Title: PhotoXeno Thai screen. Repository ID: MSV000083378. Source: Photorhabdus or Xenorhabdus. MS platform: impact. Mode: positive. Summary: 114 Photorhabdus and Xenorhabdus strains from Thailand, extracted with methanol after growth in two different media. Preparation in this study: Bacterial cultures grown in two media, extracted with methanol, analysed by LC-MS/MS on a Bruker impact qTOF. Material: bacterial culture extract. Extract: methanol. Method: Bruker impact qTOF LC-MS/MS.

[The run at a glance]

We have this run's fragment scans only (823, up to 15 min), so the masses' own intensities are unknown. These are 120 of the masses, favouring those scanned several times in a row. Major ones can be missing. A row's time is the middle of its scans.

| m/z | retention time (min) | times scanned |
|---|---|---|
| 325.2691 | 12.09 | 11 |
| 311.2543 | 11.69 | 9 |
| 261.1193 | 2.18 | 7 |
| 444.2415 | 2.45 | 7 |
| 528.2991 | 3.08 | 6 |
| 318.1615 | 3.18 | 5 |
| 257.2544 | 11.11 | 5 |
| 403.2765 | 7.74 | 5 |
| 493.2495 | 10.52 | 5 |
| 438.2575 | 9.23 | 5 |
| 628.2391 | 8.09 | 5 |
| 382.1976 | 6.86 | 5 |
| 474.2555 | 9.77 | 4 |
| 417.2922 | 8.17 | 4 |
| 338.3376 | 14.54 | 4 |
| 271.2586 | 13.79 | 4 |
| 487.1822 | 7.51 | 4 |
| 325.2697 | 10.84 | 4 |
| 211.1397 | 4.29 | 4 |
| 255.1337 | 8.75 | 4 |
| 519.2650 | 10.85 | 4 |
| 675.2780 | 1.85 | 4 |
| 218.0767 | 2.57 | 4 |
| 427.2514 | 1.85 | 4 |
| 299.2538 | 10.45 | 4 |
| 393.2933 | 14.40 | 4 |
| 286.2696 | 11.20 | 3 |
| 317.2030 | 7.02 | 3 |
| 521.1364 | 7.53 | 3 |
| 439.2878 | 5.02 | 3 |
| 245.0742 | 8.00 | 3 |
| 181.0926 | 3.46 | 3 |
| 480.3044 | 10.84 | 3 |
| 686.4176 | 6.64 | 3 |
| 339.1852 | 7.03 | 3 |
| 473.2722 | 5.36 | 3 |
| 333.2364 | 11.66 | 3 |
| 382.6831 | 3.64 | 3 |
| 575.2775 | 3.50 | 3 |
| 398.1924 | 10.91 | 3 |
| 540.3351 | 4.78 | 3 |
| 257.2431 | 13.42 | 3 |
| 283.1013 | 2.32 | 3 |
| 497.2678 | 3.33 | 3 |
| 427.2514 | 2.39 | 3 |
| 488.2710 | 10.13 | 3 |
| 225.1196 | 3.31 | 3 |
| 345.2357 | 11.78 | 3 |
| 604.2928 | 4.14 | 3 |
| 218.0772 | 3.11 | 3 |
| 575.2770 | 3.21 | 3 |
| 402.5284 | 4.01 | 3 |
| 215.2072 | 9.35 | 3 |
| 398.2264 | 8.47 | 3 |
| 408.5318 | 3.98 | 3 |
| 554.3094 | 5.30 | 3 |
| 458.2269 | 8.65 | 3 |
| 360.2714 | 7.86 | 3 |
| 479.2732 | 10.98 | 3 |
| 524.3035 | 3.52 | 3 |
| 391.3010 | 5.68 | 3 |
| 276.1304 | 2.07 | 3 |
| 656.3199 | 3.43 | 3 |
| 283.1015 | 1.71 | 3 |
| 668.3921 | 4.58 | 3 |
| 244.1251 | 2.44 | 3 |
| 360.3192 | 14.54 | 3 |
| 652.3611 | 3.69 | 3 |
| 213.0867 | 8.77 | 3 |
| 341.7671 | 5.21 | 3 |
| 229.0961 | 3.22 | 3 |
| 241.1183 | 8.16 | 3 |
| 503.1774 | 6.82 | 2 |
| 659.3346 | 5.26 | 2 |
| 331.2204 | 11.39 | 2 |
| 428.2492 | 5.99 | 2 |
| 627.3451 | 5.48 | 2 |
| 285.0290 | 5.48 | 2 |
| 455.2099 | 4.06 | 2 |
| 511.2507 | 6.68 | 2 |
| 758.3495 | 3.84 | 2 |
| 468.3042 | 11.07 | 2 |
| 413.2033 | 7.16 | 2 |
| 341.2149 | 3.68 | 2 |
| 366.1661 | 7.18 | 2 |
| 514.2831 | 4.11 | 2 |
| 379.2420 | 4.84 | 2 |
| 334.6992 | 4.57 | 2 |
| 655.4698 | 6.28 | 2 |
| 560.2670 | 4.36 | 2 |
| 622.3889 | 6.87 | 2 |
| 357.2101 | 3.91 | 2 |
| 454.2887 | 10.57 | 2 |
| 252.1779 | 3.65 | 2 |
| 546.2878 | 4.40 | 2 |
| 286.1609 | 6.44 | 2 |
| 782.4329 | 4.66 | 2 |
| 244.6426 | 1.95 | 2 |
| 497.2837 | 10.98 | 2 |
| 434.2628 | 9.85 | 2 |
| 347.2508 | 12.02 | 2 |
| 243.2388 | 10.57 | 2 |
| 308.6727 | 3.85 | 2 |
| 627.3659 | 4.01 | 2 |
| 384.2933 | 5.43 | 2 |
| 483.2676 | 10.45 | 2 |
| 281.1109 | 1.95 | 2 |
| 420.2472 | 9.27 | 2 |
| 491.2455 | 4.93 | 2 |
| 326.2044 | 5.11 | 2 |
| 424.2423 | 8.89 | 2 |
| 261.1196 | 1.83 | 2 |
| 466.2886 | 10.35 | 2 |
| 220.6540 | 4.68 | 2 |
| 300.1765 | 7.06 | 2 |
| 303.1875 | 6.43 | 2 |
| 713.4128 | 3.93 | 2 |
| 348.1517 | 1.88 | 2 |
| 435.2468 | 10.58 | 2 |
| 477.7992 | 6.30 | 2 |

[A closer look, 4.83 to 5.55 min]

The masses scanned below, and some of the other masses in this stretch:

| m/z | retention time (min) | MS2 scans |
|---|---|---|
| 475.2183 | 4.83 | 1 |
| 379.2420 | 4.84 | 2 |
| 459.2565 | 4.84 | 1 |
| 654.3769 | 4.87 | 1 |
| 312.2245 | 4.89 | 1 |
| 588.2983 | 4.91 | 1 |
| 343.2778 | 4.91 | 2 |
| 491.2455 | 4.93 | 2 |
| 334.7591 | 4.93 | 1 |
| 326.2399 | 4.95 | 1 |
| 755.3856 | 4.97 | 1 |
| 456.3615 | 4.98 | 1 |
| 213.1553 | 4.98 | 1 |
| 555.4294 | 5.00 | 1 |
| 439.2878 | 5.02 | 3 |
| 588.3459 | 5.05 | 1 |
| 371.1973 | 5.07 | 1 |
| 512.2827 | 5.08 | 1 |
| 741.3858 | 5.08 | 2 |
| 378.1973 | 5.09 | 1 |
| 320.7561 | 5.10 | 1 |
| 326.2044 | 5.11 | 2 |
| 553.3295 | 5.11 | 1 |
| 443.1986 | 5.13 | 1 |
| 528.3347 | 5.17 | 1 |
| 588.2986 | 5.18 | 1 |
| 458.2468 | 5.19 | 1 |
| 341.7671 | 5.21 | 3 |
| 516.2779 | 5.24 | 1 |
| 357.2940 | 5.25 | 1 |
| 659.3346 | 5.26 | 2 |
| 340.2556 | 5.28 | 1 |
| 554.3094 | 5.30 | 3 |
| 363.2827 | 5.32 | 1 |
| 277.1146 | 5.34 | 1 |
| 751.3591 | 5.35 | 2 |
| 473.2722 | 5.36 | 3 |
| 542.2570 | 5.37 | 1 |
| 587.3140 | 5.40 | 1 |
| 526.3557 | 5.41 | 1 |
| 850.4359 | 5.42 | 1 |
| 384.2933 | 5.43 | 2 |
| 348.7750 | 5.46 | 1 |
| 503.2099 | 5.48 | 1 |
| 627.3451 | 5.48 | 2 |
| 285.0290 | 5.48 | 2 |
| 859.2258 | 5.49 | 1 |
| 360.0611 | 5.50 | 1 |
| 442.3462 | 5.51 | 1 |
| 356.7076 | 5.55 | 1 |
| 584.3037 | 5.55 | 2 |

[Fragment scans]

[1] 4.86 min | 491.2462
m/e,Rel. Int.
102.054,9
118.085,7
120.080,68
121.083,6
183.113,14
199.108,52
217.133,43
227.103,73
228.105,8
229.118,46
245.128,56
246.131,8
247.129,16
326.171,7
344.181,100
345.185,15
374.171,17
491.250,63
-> Ion C24H35N4O7+, likely [M+H]+ of C24H34N4O7; structure open. Likely class: Polypeptides.
Peak formulas, by exact mass: 102.054: C4H8NO2+; 118.085: C5H12NO2+; 183.113: C9H15N2O2+; 199.108: C9H15N2O3+; 217.133: C13H17N2O+; 227.103: C10H15N2O4+; 229.118: C10H17N2O4+; 245.128: C14H17N2O2+; 374.171: C19H24N3O5+; 491.250: C24H35N4O7+ precursor
Candidates for C24H34N4O7 [M+H]+, with the chance of each: CC(C)C(NC(=O)C(CCC(=O)O)NC(=O)C1CCCN1C(=O)C(N)Cc1ccccc1)C(=O)O (in silico), p=0.23; something else, p=0.77

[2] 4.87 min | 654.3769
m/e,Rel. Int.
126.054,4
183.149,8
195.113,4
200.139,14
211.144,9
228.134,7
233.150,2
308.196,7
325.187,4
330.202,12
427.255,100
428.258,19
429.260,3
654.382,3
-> [M+H]+ of C30H51N7O9; a weak lead is CCC(C)C(NC(=O)C(N)CC(N)=O)C(=O)N1CCCC1C(=O)N1CCCC1C(=O)NC(CC(C)C)C(=O)NC(C(=O)O)C(C)O or something close to it. Likely class: Polypeptides.
Peak formulas, by exact mass: 183.149: C10H19N2O+; 200.139: C9H18N3O2+; 211.144: C11H19N2O2+; 654.382: C30H52N7O9+ precursor
Candidates for C30H51N7O9 [M+H]+, with the chance of each: CCC(C)C(NC(=O)C(N)CC(N)=O)C(=O)N1CCCC1C(=O)N1CCCC1C(=O)NC(CC(C)C)C(=O)NC(C(=O)O)C(C)O, p=0.37; CC(C)CC(NC(=O)C1CCCN1C(=O)C1CCCN1C(=O)C(CC(C)C)NC(=O)C(N)CC(N)=O)C(=O)NC(C(=O)O)C(C)O, p=0.06; something else, p=0.57

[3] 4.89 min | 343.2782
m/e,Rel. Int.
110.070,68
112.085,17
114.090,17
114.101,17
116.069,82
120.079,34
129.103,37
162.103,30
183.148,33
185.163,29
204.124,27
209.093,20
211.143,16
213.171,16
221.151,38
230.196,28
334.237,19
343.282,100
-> Best ion formula, uncertain: C16H35N6O2+. A better scan would help confirm this.
Peak formulas, by exact mass: 110.070: C5H8N3+; 112.085: C5H10N3+; 114.090: C6H12NO+; 114.101: C5H12N3+; 116.069: C5H10NO2+; 129.103: C6H13N2O+; 183.148: C10H19N2O+; 185.163: C10H21N2O+; 211.143: C11H19N2O2+; 213.171: C10H21N4O+; 230.196: C10H24N5O+; 343.282: C16H35N6O2+ precursor

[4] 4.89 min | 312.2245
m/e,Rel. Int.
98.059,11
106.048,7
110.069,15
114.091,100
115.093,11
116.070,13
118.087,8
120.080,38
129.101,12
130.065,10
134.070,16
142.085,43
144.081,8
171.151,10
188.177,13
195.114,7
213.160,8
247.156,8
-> Low-mass fragments fit 118.087 C5H12NO2+, 116.070 C5H10NO2+, 106.048 C3H8NO3+. No confident formula. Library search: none.

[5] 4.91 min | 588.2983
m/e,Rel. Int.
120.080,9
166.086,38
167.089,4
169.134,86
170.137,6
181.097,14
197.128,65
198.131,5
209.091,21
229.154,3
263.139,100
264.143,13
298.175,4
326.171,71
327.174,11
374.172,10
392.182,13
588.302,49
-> Likely CC(C)C(NC(=O)C1CCCN1)C(=O)NC(CCC(=O)O)C(=O)N1CCCC1C(=O)NC(Cc1ccccc1)C(=O)O or a close isomer (C29H41N5O8, [M+H]+). Likely class: Polypeptides.
Peak formulas, by exact mass: 166.086: C9H12NO2+; 169.134: C9H17N2O+; 181.097: C9H13N2O2+; 197.128: C10H17N2O2+; 209.091: C10H13N2O3+; 374.172: C19H24N3O5+; 588.302: C29H42N5O8+ precursor

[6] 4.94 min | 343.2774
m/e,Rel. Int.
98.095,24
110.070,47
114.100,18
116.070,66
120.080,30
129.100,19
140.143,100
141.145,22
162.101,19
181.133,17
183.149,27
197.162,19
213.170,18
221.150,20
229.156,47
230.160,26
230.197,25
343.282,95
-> Ion C16H35N6O2+, likely [M+H]+ of C16H34N6O2; structure open.
Peak formulas, by exact mass: 98.095: C6H12N+; 110.070: C5H8N3+; 114.100: C5H12N3+; 116.070: C5H10NO2+; 140.143: C9H18N+; 162.101: C9H12N3+; 181.133: C10H17N2O+; 183.149: C10H19N2O+; 197.162: C11H21N2O+; 213.170: C10H21N4O+; 230.160: C9H20N5O2+; 230.197: C10H24N5O+; 343.282: C16H35N6O2+ precursor

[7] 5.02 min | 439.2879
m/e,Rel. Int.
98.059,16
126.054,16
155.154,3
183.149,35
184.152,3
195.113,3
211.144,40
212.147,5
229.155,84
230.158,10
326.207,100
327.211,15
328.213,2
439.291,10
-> Ion C22H39N4O5+, likely [M+H]+ of C22H38N4O5; structure open. Likely class: Polypeptides.
Peak formulas, by exact mass: 98.059: C5H8NO+; 126.054: C6H8NO2+; 183.149: C10H19N2O+; 211.144: C11H19N2O2+; 229.155: C11H21N2O3+; 439.291: C22H39N4O5+ precursor
Candidates for C22H38N4O5 [M+H]+, with the chance of each: CC(C)CC(N)C(=O)N1CCCC1C(=O)N1CCCC1C(=O)NC(CC(C)C)C(=O)O, p=0.09; CCC(C)C(N)C(=O)N1CCCC1C(=O)N1CCCC1C(=O)NC(CC(C)C)C(=O)O (in silico), p=0.07; CCC(C)C(NC(=O)C1CCCN1C(=O)C1CCCN1C(=O)C(N)CC(C)C)C(=O)O (in silico), p=0.04; CCC(C)C(N)C(=O)N1CCCC1C(=O)N1CCCC1C(=O)NC(C(=O)O)C(C)CC (in silico), p=0.04; something else, p=0.76

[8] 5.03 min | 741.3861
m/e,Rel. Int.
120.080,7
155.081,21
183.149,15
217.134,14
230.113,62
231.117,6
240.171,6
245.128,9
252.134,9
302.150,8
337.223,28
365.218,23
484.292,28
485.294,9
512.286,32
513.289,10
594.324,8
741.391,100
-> Ion C36H53N8O9+, likely [M+H]+ of C36H52N8O9; structure open.
Peak formulas, by exact mass: 155.081: C7H11N2O2+; 183.149: C10H19N2O+; 217.134: C13H17N2O+; 741.391: C36H53N8O9+ precursor
Candidates for C36H52N8O9 [M+H]+, with the chance of each: CCC(C)C(NC(=O)C1CCCN1C(=O)CNC(=O)C1CCCN1C(=O)C(N)Cc1ccccc1)C(=O)N1CCCC1C(=O)NC(CC(N)=O)C(=O)O, p=0.48; something else, p=0.52

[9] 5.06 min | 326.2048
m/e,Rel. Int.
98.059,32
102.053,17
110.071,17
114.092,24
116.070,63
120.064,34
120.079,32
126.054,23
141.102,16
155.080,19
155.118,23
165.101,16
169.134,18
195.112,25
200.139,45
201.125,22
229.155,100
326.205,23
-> Ion C16H28N3O4+, likely [M+H]+ of C16H27N3O4; structure open.
Peak formulas, by exact mass: 98.059: C5H8NO+; 102.053: C4H8NO2+; 110.071: C5H8N3+; 114.092: C6H12NO+; 116.070: C5H10NO2+; 120.064: C4H10NO3+; 126.054: C6H8NO2+; 141.102: C7H13N2O+; 155.080: C7H11N2O2+; 155.118: C8H15N2O+; 165.101: C9H13N2O+; 169.134: C9H17N2O+; 195.112: C10H15N2O2+; 200.139: C9H18N3O2+; 201.125: C14H17O+; 229.155: C11H21N2O3+; 326.205: C16H28N3O4+ precursor

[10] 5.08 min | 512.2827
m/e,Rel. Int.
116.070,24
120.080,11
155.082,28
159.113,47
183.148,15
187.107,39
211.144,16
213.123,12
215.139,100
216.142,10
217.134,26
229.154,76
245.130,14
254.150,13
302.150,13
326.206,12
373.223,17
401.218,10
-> Low-mass fragments fit 116.070 C5H10NO2+. No confident formula. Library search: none.

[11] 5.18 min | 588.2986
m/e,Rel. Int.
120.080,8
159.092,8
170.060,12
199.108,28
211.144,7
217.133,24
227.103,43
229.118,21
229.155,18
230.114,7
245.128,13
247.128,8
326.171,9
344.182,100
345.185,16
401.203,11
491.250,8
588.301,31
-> Ion C29H42N5O8+, likely [M+H]+ of C29H41N5O8; structure open. Likely class: Polypeptides.
Peak formulas, by exact mass: 159.092: C10H11N2+; 170.060: C11H8NO+; 199.108: C9H15N2O3+; 217.133: C13H17N2O+; 229.118: C10H17N2O4+; 245.128: C14H17N2O2+; 247.128: C10H19N2O5+; 491.250: C24H35N4O7+; 588.301: C29H42N5O8+ precursor
Candidates for C29H41N5O8 [M+H]+, with the chance of each: CC(C)C(NC(=O)C(CCC(=O)O)NC(=O)C1CCCN1C(=O)C(Cc1ccccc1)NC(=O)C1CCCN1)C(=O)O (in silico), p=0.18; CC(C)C(NC(=O)C(CCC(=O)O)NC(=O)C1CCCN1C(=O)C1CCCN1C(=O)C(N)Cc1ccccc1)C(=O)O (in silico), p=0.03; something else, p=0.79

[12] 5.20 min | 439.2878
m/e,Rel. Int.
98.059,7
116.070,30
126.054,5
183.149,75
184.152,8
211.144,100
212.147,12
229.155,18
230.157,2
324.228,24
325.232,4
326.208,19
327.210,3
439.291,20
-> Ion C22H39N4O5+, likely [M+H]+ of C22H38N4O5; structure open. Likely class: Polypeptides.
Peak formulas, by exact mass: 98.059: C5H8NO+; 116.070: C5H10NO2+; 126.054: C6H8NO2+; 183.149: C10H19N2O+; 211.144: C11H19N2O2+; 324.228: C17H30N3O3+; 439.291: C22H39N4O5+ precursor
Candidates for C22H38N4O5 [M+H]+, with the chance of each: CC(C)CC(N)C(=O)N1CCCC1C(=O)NC(CC(C)C)C(=O)N1CCCC1C(=O)O (in silico), p=0.07; CCC(C)C(N)C(=O)N1CCCC1C(=O)NC(CC(C)C)C(=O)N1CCCC1C(=O)O (in silico), p=0.04; CCC(C)C(NC(=O)C1CCCN1C(=O)C(N)CC(C)C)C(=O)N1CCCC1C(=O)O (in silico), p=0.03; something else, p=0.86

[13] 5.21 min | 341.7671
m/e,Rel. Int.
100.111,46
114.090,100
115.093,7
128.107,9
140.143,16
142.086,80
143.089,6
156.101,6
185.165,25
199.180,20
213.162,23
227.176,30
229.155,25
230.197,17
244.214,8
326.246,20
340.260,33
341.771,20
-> Low-mass fragments fit 140.143 C9H18N+, 100.111 C6H14N+. No confident formula. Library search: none.

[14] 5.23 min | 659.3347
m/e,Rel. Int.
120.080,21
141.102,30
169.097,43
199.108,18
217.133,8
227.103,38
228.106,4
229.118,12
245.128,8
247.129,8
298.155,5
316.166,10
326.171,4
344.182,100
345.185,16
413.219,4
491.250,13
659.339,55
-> Ion C32H47N6O9+, likely [M+H]+ of C32H46N6O9; structure open. Likely class: Carboxylic acids and derivatives.
Peak formulas, by exact mass: 141.102: C7H13N2O+; 169.097: C8H13N2O2+; 199.108: C9H15N2O3+; 217.133: C13H17N2O+; 245.128: C14H17N2O2+; 659.339: C32H47N6O9+ precursor
Candidates for C32H46N6O9 [M+H]+, with the chance of each: CC(N)C(=O)N1CCCC1C(=O)NC(Cc1ccccc1)C(=O)N1CCCC1C(=O)NC(CCC(=O)O)C(=O)NC(C(=O)O)C(C)C (in silico), p=0.23; something else, p=0.77

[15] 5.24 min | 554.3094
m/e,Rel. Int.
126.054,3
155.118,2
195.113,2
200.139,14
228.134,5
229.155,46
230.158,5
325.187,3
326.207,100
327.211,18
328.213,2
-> Ion C26H44N5O8+, likely [M+H]+ of C26H43N5O8; structure open. Likely class: Polypeptides.
Peak formulas, by exact mass: 200.139: C9H18N3O2+
Candidates for C26H43N5O8 [M+H]+, with the chance of each: CCC(C)C(NC(=O)C1CCCN1C(=O)C1CCCN1C(=O)C(NC(=O)C(N)CC(=O)O)C(C)CC)C(=O)O (in silico), p=0.08; CCC(C)C(NC(=O)C(N)CC(=O)O)C(=O)N1CCCC1C(=O)N1CCCC1C(=O)NC(CC(C)C)C(=O)O (in silico), p=0.03; something else, p=0.89

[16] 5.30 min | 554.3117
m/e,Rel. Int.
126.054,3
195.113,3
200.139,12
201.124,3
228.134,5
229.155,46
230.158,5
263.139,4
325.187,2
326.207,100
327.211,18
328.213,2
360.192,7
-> Ion C26H44N5O8+, likely [M+H]+ of C26H43N5O8; structure open.
Peak formulas, by exact mass: 200.139: C9H18N3O2+; 229.155: C11H21N2O3+
Candidates for C26H43N5O8 [M+H]+, with the chance of each: CCC(C)C(NC(=O)C1CCCN1C(=O)C1CCCN1C(=O)C(NC(=O)C(N)CC(=O)O)C(C)CC)C(=O)O (in silico), p=0.08; CCC(C)C(NC(=O)C(N)CC(=O)O)C(=O)N1CCCC1C(=O)N1CCCC1C(=O)NC(CC(C)C)C(=O)O (in silico), p=0.03; something else, p=0.89

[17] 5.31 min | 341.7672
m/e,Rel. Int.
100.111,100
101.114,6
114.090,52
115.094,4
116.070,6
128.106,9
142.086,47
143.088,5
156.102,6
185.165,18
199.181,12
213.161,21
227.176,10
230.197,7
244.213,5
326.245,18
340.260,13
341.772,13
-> Low-mass fragments fit 116.070 C5H10NO2+, 100.111 C6H14N+. No confident formula. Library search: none.

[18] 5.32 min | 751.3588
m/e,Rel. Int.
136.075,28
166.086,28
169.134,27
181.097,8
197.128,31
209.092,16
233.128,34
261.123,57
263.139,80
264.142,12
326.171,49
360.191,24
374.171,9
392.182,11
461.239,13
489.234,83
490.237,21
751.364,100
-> Likely CC(C)C(NC(=O)C1CCCN1C(=O)C(N)Cc1ccc(O)cc1)C(=O)NC(CCC(=O)O)C(=O)N1CCCC1C(=O)NC(Cc1ccccc1)C(=O)O or a close isomer (C38H50N6O10, [M+H]+). Likely class: Carboxylic acids and derivatives.
Peak formulas, by exact mass: 136.075: C8H10NO+; 166.086: C9H12NO2+; 169.134: C9H17N2O+; 181.097: C9H13N2O2+; 197.128: C10H17N2O2+; 209.092: C10H13N2O3+; 751.364: C38H51N6O10+ precursor

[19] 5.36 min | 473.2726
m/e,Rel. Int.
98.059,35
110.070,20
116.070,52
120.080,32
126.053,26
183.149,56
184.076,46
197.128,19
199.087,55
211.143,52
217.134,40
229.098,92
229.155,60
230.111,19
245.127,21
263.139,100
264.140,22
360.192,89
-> Low-mass fragments fit 116.070 C5H10NO2+. No confident formula. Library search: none.

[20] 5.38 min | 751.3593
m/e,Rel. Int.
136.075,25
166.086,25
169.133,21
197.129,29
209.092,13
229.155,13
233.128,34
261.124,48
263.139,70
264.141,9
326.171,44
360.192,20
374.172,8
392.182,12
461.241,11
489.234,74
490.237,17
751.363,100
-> Likely CC(C)C(NC(=O)C1CCCN1C(=O)C(N)Cc1ccc(O)cc1)C(=O)NC(CCC(=O)O)C(=O)N1CCCC1C(=O)NC(Cc1ccccc1)C(=O)O or a close isomer (C38H50N6O10, [M+H]+). Likely class: Carboxylic acids and derivatives.
Peak formulas, by exact mass: 136.075: C8H10NO+; 166.086: C9H12NO2+; 169.133: C9H17N2O+; 197.129: C10H17N2O2+; 209.092: C10H13N2O3+; 233.128: C13H17N2O2+; 751.363: C38H51N6O10+ precursor

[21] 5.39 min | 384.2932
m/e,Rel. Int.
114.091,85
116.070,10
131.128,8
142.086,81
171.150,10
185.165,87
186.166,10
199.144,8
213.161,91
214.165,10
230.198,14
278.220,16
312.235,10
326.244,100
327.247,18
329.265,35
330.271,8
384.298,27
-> Low-mass fragments fit 131.128 C5H15N4+, 116.070 C5H10NO2+. Ranked ion formulas (unconfirmed): C19H38N5O3+, score 0.10. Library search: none.

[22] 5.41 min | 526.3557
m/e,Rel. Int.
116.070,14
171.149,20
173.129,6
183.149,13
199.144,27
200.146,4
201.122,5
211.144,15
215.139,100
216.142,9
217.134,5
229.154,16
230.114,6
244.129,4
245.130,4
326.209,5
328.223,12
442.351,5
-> Ion C26H48N5O6+, likely [M+H]+ of C26H47N5O6; structure open.
Peak formulas, by exact mass: 116.070: C5H10NO2+; 171.149: C9H19N2O+; 173.129: C8H17N2O2+; 183.149: C10H19N2O+; 199.144: C10H19N2O2+; 201.122: C9H17N2O3+; 211.144: C11H19N2O2+; 215.139: C10H19N2O3+; 217.134: C13H17N2O+; 229.154: C11H21N2O3+; 245.130: C19H17+; 326.209: C16H28N3O4+; 328.223: C16H30N3O4+

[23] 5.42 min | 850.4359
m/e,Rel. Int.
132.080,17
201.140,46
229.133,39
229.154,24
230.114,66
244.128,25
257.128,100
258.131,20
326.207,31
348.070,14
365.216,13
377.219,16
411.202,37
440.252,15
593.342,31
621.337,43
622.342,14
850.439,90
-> No confident formula. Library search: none.

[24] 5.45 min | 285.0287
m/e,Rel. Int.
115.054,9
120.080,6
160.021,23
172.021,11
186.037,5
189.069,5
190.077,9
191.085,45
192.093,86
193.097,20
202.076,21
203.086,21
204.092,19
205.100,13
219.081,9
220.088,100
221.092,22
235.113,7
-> Reads as calcium adduct ion (CaC10H14N2O3Cl+).

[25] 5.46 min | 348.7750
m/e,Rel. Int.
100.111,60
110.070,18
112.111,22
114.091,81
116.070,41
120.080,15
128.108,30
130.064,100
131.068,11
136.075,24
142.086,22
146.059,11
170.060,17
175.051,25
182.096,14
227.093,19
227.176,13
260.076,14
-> Low-mass fragments fit 128.108 C7H14NO+, 116.070 C5H10NO2+, 112.111 C7H14N+, 100.111 C6H14N+. No confident formula. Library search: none.

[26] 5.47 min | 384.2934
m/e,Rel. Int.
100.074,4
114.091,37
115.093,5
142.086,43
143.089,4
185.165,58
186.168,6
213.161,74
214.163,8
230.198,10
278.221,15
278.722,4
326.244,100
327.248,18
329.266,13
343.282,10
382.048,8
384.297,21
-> No confident formula. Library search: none.

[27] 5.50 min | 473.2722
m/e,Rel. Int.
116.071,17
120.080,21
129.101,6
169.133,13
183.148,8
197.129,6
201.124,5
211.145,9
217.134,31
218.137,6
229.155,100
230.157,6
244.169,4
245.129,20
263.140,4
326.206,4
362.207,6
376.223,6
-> Ion C25H37N4O5+, likely [M+H]+ of C25H36N4O5; structure open. Likely class: Polypeptides.
Peak formulas, by exact mass: 116.071: C5H10NO2+; 129.101: C6H13N2O+; 169.133: C9H17N2O+; 183.148: C10H19N2O+; 197.129: C10H17N2O2+; 217.134: C13H17N2O+; 229.155: C11H21N2O3+; 376.223: C20H30N3O4+
Candidates for C25H36N4O5 [M+H]+, with the chance of each: CCC(C)C(NC(=O)C1CCCN1C(=O)C(Cc1ccccc1)NC(=O)C1CCCN1)C(=O)O (in silico), p=0.11; CC(C)CC(NC(=O)C1CCCN1C(=O)C(Cc1ccccc1)NC(=O)C1CCCN1)C(=O)O (in silico), p=0.06; something else, p=0.83

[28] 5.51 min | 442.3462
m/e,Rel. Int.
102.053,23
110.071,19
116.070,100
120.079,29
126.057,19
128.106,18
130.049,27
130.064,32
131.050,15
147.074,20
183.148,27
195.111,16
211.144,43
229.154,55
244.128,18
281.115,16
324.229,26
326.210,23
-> Low-mass fragments fit 116.070 C5H10NO2+, 102.053 C4H8NO2+. No confident formula. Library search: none.

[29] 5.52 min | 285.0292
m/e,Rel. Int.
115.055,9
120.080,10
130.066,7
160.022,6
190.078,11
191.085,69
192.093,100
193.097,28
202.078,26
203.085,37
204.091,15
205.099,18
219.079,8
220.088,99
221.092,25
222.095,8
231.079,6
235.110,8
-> Reads as calcium adduct ion (CaC10H14N2O3Cl+).

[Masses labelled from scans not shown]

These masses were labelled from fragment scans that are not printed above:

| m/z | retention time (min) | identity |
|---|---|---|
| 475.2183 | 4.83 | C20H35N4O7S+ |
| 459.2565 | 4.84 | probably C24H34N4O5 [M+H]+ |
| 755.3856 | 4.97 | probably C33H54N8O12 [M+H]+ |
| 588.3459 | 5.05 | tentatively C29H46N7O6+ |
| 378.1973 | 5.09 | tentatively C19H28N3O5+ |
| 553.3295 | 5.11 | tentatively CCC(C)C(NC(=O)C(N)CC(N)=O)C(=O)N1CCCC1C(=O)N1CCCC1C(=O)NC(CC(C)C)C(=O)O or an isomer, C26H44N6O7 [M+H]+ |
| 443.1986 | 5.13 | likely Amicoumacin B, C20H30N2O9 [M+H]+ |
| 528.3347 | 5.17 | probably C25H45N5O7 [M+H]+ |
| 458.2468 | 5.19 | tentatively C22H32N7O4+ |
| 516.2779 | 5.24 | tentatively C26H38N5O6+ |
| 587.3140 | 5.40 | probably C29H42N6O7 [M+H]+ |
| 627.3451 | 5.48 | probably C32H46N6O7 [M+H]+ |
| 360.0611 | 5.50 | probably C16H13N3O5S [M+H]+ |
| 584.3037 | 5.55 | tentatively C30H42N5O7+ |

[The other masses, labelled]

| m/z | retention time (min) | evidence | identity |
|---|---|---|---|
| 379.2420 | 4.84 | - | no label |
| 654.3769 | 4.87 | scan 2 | tentatively CCC(C)C(NC(=O)C(N)CC(N)=O)C(=O)N1CCCC1C(=O)N1CCCC1C(=O)NC(CC(C)C)C(=O)NC(C(=O)O)C(C)O or an isomer, C30H51N7O9 [M+H]+ |
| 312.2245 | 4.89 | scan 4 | no label |
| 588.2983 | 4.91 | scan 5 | likely CC(C)C(NC(=O)C1CCCN1)C(=O)NC(CCC(=O)O)C(=O)N1CCCC1C(=O)NC(Cc1ccccc1)C(=O)O or an isomer, C29H41N5O8 [M+H]+ |
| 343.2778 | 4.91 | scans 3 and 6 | probably C16H34N6O2 [M+H]+ |
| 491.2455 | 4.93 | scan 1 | probably C24H34N4O7 [M+H]+ |
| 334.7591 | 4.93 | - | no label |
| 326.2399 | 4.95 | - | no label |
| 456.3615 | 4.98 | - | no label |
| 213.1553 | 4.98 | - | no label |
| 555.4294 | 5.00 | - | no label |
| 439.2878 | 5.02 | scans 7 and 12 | probably C22H38N4O5 [M+H]+ |
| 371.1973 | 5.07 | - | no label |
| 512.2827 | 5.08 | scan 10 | no label |
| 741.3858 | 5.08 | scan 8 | probably C36H52N8O9 [M+H]+ |
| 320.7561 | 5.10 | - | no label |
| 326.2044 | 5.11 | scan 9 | probably C16H27N3O4 [M+H]+ |
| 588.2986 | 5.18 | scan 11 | probably C29H41N5O8 [M+H]+ |
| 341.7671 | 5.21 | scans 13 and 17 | no label |
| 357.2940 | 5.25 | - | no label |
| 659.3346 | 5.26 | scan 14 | probably C32H46N6O9 [M+H]+ |
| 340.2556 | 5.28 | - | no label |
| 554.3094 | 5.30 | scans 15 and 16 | probably C26H43N5O8 [M+H]+ |
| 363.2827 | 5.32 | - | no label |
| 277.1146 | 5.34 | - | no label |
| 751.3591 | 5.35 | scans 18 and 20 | likely CC(C)C(NC(=O)C1CCCN1C(=O)C(N)Cc1ccc(O)cc1)C(=O)NC(CCC(=O)O)C(=O)N1CCCC1C(=O)NC(Cc1ccccc1)C(=O)O or an isomer, C38H50N6O10 [M+H]+ |
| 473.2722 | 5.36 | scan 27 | probably C25H36N4O5 [M+H]+ |
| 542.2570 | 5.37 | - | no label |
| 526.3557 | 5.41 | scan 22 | probably C26H47N5O6 [M+H]+ |
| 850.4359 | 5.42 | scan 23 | no label |
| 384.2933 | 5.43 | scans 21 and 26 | no label |
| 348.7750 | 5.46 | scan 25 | no label |
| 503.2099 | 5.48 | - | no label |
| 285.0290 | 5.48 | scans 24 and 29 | probably a calcium adduct ion |
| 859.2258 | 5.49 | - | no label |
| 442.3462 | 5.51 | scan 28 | no label |
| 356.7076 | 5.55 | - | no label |